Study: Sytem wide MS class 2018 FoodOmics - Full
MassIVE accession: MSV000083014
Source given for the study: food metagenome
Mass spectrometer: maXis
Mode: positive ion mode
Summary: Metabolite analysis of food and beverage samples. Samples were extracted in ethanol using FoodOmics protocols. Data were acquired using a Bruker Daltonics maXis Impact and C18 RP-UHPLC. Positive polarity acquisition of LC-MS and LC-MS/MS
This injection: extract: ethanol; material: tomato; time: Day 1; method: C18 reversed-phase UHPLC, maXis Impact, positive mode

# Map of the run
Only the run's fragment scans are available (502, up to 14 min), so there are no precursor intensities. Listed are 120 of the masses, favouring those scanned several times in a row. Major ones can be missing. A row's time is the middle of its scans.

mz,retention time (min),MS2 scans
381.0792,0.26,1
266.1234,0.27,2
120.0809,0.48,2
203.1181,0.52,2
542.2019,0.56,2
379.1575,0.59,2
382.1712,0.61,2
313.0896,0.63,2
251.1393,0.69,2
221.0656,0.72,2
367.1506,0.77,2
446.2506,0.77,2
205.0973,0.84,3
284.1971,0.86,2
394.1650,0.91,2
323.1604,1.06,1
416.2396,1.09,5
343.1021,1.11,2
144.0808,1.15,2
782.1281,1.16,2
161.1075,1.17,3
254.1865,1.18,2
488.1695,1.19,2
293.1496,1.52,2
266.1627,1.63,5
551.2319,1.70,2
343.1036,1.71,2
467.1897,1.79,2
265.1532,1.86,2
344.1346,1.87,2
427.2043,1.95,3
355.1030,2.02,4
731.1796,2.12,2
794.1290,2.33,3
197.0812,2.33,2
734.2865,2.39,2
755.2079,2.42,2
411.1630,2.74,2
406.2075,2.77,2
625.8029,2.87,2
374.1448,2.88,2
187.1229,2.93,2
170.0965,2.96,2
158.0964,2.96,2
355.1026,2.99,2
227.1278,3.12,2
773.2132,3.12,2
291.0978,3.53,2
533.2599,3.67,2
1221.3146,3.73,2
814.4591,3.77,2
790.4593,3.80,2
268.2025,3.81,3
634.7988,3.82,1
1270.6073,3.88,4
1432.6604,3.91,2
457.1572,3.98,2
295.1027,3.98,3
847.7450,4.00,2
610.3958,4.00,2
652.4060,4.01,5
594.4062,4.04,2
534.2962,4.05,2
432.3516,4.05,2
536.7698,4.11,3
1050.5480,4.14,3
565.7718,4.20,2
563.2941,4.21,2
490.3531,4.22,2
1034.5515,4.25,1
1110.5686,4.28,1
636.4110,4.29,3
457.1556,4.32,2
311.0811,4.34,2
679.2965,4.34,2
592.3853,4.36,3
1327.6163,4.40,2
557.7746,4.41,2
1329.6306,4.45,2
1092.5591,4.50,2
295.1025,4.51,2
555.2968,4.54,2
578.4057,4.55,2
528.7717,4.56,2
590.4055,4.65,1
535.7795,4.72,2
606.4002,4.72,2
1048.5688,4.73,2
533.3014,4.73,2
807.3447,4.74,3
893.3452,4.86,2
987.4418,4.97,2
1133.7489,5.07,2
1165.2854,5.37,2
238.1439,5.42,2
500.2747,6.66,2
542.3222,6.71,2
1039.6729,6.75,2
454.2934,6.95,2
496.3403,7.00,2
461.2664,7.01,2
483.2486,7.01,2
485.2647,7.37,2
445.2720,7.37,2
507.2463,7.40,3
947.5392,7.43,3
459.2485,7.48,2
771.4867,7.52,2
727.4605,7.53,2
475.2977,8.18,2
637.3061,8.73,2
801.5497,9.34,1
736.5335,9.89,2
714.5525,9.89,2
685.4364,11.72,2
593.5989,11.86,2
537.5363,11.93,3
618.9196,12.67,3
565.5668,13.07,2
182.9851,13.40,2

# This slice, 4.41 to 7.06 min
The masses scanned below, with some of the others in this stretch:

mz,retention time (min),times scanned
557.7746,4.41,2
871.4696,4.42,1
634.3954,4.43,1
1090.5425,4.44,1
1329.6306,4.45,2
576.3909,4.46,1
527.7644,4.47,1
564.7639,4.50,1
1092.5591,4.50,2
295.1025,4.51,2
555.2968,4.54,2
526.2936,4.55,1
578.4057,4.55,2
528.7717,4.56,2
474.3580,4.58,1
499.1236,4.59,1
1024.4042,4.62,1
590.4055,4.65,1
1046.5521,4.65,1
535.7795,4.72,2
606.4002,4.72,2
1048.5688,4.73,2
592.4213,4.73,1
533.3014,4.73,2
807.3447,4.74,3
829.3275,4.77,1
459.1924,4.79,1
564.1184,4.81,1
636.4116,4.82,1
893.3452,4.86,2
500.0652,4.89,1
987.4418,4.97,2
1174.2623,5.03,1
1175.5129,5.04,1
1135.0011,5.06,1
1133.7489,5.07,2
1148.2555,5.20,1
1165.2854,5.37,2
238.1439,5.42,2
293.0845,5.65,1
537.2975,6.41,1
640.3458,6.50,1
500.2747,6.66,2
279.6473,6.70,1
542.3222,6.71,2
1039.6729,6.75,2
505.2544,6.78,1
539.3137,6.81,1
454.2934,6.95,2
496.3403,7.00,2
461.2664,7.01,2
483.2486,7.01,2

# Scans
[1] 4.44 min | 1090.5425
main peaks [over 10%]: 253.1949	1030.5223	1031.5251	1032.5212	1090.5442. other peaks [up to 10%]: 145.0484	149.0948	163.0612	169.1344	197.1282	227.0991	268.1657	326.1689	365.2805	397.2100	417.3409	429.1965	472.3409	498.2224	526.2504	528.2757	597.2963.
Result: Ion C52H84NO23+, likely [M+H]+ of C52H83NO23; structure open. Estimated probability 0.78.
Structure candidates for C52H83NO23 [M+H]+, most likely first:
0.20 CC(=O)OC1CC(C)CNC12OC1CC3C4CC=C5CC(OC6OC(CO)C(OC7OC(CO)C(O)C(OC8OCC(O)C(O)C8O)C7OC7OC(CO)C(O)C(O)C7O)C(O)C6O)CCC5(C)C4CCC3(C)C1C2C (in silico)
0.80 something else
Peaks:
253.1949 C19H25+
429.1965 C17H33O12+
472.3409 C29H46NO4+
498.2224 C38H28N+
1030.5223 C50H80NO21+
1090.5442 C52H84NO23+ precursor

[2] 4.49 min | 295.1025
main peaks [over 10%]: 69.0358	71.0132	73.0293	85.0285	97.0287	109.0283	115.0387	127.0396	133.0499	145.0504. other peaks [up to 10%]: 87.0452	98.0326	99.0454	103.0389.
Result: The ion is C11H19O9+. Estimated probability 1.00.
Peaks:
71.0132 C3H3O2+
73.0293 C3H5O2+
85.0285 C4H5O2+
97.0287 C5H5O2+
103.0389 C4H7O3+
109.0283 C6H5O2+
115.0387 C5H7O3+
127.0396 C6H7O3+
133.0499 C5H9O4+
145.0504 C6H9O4+

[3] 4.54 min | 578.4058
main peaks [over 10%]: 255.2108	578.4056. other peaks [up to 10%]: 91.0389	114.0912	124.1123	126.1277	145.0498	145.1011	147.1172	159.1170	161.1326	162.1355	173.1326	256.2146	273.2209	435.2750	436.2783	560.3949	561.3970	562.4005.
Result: The ion is C33H56NO7+. Estimated probability 1.00. Likely class: Steroids and steroid derivatives.
Peaks:
114.0912 C6H12NO+
124.1123 C8H14N+
126.1277 C8H16N+
145.0498 C6H9O4+
145.1011 C11H13+
147.1172 C11H15+
159.1170 C12H15+
161.1326 C12H17+
255.2108 C19H27+
273.2209 C19H29O+
435.2750 C25H39O6+
560.3949 C33H54NO6+
578.4056 C33H56NO7+ precursor

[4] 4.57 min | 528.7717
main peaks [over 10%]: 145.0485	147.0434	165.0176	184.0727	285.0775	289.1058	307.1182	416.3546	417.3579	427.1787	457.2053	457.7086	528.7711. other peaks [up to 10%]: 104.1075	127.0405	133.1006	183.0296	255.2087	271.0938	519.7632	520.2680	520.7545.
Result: Fragments with one fitting formula: 104.1075 C5H14NO+. Formula: undetermined. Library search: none.

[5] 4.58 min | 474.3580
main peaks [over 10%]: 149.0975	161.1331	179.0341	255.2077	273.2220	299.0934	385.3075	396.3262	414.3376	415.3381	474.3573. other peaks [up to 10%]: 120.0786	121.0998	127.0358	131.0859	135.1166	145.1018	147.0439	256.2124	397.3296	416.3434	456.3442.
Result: The ion is C29H48NO4+. Estimated probability 0.99. Likely class: Steroids and steroid derivatives.
Peaks:
131.0859 C10H11+
135.1166 C10H15+
145.1018 C11H13+
147.0439 C9H7O2+
161.1331 C12H17+
179.0341 C9H7O4+
273.2220 C19H29O+
396.3262 C27H42NO+
414.3376 C27H44NO2+
474.3573 C29H48NO4+ precursor

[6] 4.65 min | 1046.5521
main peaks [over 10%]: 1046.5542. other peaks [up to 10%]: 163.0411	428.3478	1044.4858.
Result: Best ion formula, uncertain: C51H84NO21+. This scan alone may not settle the call.

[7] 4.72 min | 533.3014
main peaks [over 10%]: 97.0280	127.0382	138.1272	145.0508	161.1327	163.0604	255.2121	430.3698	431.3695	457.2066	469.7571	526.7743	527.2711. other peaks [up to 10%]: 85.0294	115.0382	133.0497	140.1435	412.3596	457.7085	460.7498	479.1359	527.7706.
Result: Fragments with one fitting formula: 163.0604 C6H11O5+, 161.1327 C12H17+, 145.0508 C7H5N4+, 140.1435 C9H18N+, 133.0497 C5H9O4+, 97.0280 C5H5O2+. Formula: undetermined. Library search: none.

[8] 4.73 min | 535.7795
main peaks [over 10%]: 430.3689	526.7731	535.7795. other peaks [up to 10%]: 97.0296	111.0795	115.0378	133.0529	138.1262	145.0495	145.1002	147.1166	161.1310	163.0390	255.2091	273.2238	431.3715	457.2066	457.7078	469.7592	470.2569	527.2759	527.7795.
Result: Fragments with one fitting formula: 147.1166 C11H15+, 145.0495 C6H9O4+. Formula: undetermined. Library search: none.

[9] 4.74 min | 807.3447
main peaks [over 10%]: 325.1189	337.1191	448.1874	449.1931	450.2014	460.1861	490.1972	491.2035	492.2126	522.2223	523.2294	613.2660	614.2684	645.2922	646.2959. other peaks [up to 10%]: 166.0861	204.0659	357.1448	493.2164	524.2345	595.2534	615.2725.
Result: Tentatively C=CC1=C(C)C(Cc2[nH]c(C3c4[nH]c(Cc5[nH]c(C=O)c(C)c5CCOC5OC(CO)C(O)C(O)C5O)c(C)c4C(=O)C3C(=O)OC)c(CCC(=O)O)c2C)NC1=O or a related isomer (C41H50N4O13, [M+H]+). Estimated probability 0.50. Likely class: Tetrapyrroles and derivatives.
Peaks:
166.0861 C9H12NO2+
204.0659 C11H10NO3+
325.1189 C18H17N2O4+
337.1191 C19H17N2O4+
357.1448 C19H21N2O5+
448.1874 C25H26N3O5+
449.1931 C22H29N2O8+
450.2014 C25H28N3O5+
460.1861 C26H26N3O5+
490.1972 C27H28N3O6+
491.2035 C24H31N2O9+
492.2126 C27H30N3O6+
522.2223 C28H32N3O7+
523.2294 C25H35N2O10+
595.2534 C33H39O10+
645.2922 C35H41N4O8+
646.2959 C32H44N3O11+

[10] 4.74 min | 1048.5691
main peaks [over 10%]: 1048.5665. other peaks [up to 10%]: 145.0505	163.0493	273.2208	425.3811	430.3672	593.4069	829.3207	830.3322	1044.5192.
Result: Best ion formula, uncertain: C51H86NO21+. This scan alone may not settle the call.

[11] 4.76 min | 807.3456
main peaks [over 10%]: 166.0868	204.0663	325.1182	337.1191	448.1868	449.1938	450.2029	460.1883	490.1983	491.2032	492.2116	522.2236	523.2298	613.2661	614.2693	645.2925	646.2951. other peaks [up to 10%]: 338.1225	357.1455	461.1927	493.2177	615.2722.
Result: Tentatively C=CC1=C(C)C(Cc2[nH]c(C3c4[nH]c(Cc5[nH]c(C=O)c(C)c5CCOC5OC(CO)C(O)C(O)C5O)c(C)c4C(=O)C3C(=O)OC)c(CCC(=O)O)c2C)NC1=O or a related isomer (C41H50N4O13, [M+H]+). Estimated probability 0.50. Likely class: Tetrapyrroles and derivatives.
Peaks:
166.0868 C9H12NO2+
204.0663 C11H10NO3+
325.1182 C18H17N2O4+
337.1191 C19H17N2O4+
357.1455 C19H21N2O5+
448.1868 C25H26N3O5+
449.1938 C25H27N3O5+•
450.2029 C25H28N3O5+
461.1927 C23H29N2O8+
490.1983 C27H28N3O6+
491.2032 C24H31N2O9+
492.2116 C27H30N3O6+
522.2236 C28H32N3O7+
523.2298 C25H35N2O10+
645.2925 C35H41N4O8+

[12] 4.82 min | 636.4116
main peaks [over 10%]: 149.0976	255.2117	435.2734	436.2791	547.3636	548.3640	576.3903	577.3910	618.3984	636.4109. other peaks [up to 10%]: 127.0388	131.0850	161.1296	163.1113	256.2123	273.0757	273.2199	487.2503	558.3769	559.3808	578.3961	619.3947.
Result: Ion C35H58NO9+, likely [M+H]+ of C35H57NO9; structure open. Estimated probability 0.94.
Structure candidates for C35H57NO9 [M+H]+, most likely first:
0.19 CC(=O)OC1CC(C)CNC12OC1CC3C4CCC5CC(OC6OC(CO)C(O)C(O)C6O)CCC5(C)C4CCC3(C)C1C2C (in silico)
0.81 something else
Peaks:
127.0388 C6H7O3+
131.0850 C10H11+
163.1113 C11H15O+
255.2117 C19H27+
273.0757 C15H13O5+
435.2734 C25H39O6+
547.3636 C32H51O7+
576.3903 C33H54NO7+
618.3984 C35H56NO8+
636.4109 C35H58NO9+ precursor

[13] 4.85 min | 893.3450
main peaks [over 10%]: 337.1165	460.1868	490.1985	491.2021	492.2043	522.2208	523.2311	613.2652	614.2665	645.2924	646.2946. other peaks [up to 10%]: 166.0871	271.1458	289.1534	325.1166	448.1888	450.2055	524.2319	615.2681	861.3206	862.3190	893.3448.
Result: Ion C44H53N4O16+, likely [M+H]+ of C44H52N4O16; structure open. Estimated probability 0.90. Likely class: Tetrapyrroles and derivatives.
Structure candidates for C44H52N4O16 [M+H]+, most likely first:
0.15 C=CC1=C(C)C(Cc2[nH]c(C3c4[nH]c(Cc5[nH]c(C=O)c(C)c5CCOC5OC(COC(=O)CC(=O)O)C(O)C(O)C5O)c(C)c4C(=O)C3C(=O)OC)c(CCC(=O)O)c2C)NC1=O (in silico)
0.85 something else
Peaks:
166.0871 C9H12NO2+
337.1165 C16H19NO7+•
460.1868 C26H26N3O5+
492.2043 C16H34N3O14+
522.2208 C25H34N2O10+•
523.2311 C28H33N3O7+•
861.3206 C43H49N4O15+
893.3448 C44H53N4O16+ precursor

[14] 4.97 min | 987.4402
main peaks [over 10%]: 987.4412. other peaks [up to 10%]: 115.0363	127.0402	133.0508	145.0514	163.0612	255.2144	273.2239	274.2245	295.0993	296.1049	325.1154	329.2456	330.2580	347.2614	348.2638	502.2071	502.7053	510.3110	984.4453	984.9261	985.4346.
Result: The ion is C45H72NaO22+. Another ion of the same compound would help confirm this.

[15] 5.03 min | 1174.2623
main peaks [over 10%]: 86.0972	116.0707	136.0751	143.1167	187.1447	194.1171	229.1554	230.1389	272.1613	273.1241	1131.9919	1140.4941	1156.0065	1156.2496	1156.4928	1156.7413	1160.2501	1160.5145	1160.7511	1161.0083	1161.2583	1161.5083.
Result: Mass differences fit H2O to 1156.2496. Fragments with one fitting formula: 116.0707 C5H10NO2+. Formula: undetermined. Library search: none.

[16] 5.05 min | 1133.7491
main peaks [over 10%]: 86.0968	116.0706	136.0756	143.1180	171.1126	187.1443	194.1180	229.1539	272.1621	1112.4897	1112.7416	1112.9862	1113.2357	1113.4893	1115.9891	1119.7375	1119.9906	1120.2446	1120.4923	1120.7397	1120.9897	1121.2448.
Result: Fragments with one fitting formula: 171.1126 C8H15N2O2+, 143.1180 C7H15N2O+, 136.0756 C8H10NO+, 116.0706 C5H10NO2+, 86.0968 C5H12N+. Formula: undetermined. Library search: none.

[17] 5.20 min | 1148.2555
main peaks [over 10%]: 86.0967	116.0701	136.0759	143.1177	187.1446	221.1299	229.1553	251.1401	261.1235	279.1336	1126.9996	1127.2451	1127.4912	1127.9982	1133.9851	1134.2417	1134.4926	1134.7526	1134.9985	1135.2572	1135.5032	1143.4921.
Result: Fragments with one fitting formula: 143.1177 C7H15N2O+, 136.0759 C8H10NO+, 86.0967 C5H12N+. Formula: undetermined. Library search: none.

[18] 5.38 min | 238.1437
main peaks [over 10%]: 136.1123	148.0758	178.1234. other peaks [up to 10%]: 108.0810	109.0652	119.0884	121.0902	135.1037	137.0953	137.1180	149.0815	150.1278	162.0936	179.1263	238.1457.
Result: Ion C13H20NO3+, likely [M+H]+ of C13H19NO3; structure open. Estimated probability 0.85.
Peaks:
109.0652 C7H9O+
136.1123 C9H14N+
137.0953 C9H13O+
148.0758 C9H10NO+
150.1278 C10H16N+
178.1234 C11H16NO+
238.1457 C13H20NO3+ precursor

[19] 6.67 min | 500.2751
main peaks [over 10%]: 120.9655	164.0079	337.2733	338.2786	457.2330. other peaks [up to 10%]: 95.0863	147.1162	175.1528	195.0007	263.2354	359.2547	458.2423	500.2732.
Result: Lipid LPE 18:2 (C23H44NO7P, [M+Na]+); chains and positions are not fixed. Estimated probability 0.92.
Peaks:
95.0863 C7H11+
147.1162 C11H15+
164.0079 C2H8NNaO4P+
263.2354 C16H32NaO+
337.2733 C21H37O3+
359.2547 C21H36NaO3+
457.2330 C21H39NaO7P+
500.2732 C23H44NNaO7P+ precursor

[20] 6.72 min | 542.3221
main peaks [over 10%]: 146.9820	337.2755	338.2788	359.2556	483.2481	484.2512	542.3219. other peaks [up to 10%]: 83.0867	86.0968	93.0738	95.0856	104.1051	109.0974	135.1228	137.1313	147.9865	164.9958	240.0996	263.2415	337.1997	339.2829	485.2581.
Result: Ion C26H50NNaO7P+, likely [M+Na]+ of C26H50NO7P; structure open. Estimated probability 1.00. Likely class: Glycerophospholipids.
Peaks:
86.0968 C5H12N+
95.0856 C7H11+
146.9820 C2H5NaO4P+
359.2556 C21H36NaO3+
483.2481 C23H41NaO7P+
542.3219 C26H50NNaO7P+ precursor

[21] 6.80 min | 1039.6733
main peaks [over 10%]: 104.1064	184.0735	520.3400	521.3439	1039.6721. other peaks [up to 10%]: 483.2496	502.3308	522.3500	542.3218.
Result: Elutes with scan 20, and together they fit one molecule, C26H50NO7P, as [M+Na]+ there and [2M+H]+ here. The ion is then C52H101N2O14P2+.

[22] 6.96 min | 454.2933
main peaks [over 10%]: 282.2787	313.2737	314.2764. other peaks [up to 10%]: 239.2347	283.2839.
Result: [M+H]+ of LPE 16:0, C21H44NO7P (rule-based lipid annotation).
Peaks:
282.2787 C18H36NO+
313.2737 C19H37O3+

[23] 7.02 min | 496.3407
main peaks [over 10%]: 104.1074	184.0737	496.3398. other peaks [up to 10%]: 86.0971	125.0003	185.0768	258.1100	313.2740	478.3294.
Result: Level 3: LPC 16:0 | C24H50NO7P | [M+H]+.
Peaks:
86.0971 C5H12N+
104.1074 C5H14NO+
125.0003 C2H6O4P+
184.0737 C5H15NO4P+
313.2740 C19H37O3+
478.3294 C24H49NO6P+
496.3398 C24H51NO7P+ precursor

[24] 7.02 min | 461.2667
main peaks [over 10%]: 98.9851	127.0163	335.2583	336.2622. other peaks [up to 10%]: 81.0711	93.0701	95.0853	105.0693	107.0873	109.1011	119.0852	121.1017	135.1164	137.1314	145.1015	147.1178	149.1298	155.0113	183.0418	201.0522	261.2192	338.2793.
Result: Ion C23H42O7P+, likely [M+H]+ of C23H41O7P; structure open. Estimated probability 1.00. Likely class: Glycerophospholipids.
Structure candidates for C23H41O7P [M+H]+, most likely first:
0.44 CCC=CCC=CCC=CCCCCCCCC(=O)OCC(O)COP(=O)(O)OCC
0.04 CCC=CCC=CCC=CCCCCCCCC(=O)OC(CO)COP(=O)(O)OCC (in silico)
0.52 something else
Peaks:
93.0701 C7H9+
95.0853 C7H11+
98.9851 H4O4P+
109.1011 C8H13+
119.0852 C9H11+
121.1017 C9H13+
127.0163 C2H8O4P+
135.1164 C10H15+
147.1178 C11H15+
155.0113 C3H8O5P+
183.0418 C5H12O5P+
201.0522 C5H14O6P+
335.2583 C21H35O3+

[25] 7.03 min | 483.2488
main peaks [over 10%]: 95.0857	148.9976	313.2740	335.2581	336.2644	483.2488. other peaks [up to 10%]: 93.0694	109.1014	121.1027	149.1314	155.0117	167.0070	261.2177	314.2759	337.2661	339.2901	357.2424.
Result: Comes out with scan 24, and together they fit one molecule, C23H41O7P, as [M+H]+ there and [M+Na]+ here. The ion is then C23H41NaO7P+.
Structure candidates for C23H41O7P [M+Na]+, most likely first:
0.43 CCC=CCC=CCC=CCCCCCCCC(=O)OCC(O)COP(=O)(O)OCC
0.03 CCC=CCC=CCC=CCCCCCCCC(=O)OC(CO)COP(=O)(O)OCC (in silico)
0.54 something else
Peaks:
93.0694 C7H9+
95.0857 C7H11+
109.1014 C8H13+
148.9976 C2H7NaO4P+
313.2740 C19H37O3+
335.2581 C21H35O3+
339.2901 C21H39O3+
483.2488 C23H41NaO7P+ precursor

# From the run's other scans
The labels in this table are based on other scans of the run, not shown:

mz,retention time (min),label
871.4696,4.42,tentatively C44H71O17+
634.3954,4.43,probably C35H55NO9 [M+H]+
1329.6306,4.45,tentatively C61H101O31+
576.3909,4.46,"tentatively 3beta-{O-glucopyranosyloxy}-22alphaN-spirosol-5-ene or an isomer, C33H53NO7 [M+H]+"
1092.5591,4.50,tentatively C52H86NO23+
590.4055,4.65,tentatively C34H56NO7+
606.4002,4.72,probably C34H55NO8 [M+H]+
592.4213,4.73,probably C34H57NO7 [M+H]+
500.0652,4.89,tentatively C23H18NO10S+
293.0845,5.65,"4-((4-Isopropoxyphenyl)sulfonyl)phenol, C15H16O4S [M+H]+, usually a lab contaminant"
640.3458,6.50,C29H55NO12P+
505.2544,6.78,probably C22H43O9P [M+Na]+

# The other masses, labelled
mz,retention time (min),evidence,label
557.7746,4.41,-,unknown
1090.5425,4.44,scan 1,probably C52H83NO23 [M+H]+
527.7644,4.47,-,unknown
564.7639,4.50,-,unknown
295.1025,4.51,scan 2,C11H19O9+
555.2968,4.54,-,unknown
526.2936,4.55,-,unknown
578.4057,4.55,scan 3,C33H56NO7+
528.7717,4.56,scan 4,unknown
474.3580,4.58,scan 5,C29H48NO4+
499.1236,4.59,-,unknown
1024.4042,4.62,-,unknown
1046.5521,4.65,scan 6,tentatively C51H84NO21+
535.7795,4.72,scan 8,unknown
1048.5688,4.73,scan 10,tentatively C51H86NO21+
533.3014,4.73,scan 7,unknown
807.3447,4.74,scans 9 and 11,"tentatively C=CC1=C(C)C(Cc2[nH]c(C3c4[nH]c(Cc5[nH]c(C=O)c(C)c5CCOC5OC(CO)C(O)C(O)C5O)c(C)c4C(=O)C3C(=O)OC)c(CCC(=O)O)c2C)NC1=O or an isomer, C41H50N4O13 [M+H]+"
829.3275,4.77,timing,probably [M+Na]+ of the molecule that gives 807.3447 (C41H50N4O13)
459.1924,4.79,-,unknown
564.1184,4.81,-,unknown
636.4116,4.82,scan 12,probably C35H57NO9 [M+H]+
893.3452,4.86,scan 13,probably C44H52N4O16 [M+H]+
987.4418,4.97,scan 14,probably C45H72NaO22+
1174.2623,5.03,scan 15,unknown
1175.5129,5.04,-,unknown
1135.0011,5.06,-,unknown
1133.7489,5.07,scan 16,unknown
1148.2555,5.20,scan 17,unknown
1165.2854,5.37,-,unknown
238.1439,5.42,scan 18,probably C13H19NO3 [M+H]+
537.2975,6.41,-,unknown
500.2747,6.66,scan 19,"LPE 18:2, C23H44NO7P [M+Na]+"
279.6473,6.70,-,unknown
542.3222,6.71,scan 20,probably C26H50NO7P [M+Na]+
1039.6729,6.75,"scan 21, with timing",probably [2M+H]+ of the molecule that gives 542.3222 (C26H50NO7P)
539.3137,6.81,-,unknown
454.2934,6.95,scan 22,"LPE 16:0, C21H44NO7P [M+H]+"
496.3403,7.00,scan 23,"LPC 16:0, C24H50NO7P [M+H]+"
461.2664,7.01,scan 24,probably C23H41O7P [M+H]+
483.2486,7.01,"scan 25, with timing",probably [M+Na]+ of the molecule that gives 461.2664 (C23H41O7P)

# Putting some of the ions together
- At 4.74 min, 2 masses probably come from one molecule, tentatively C=CC1=C(C)C(Cc2[nH]c(C3c4[nH]c(Cc5[nH]c(C=O)c(C)c5CCOC5OC(CO)C(O)C(O)C5O)c(C)c4C(=O)C3C(=O)OC)c(CCC(=O)O)c2C)NC1=O or an isomer (C41H50N4O13): 807.3447 [M+H]+ and 829.3275 [M+Na]+.
- At 6.71 min, 2 masses probably come from one molecule, C26H50NO7P: 542.3222 [M+Na]+ and 1039.6729 [2M+H]+.
- At 7.01 min, 2 masses probably come from one molecule, C23H41O7P: 461.2664 [M+H]+ and 483.2486 [M+Na]+.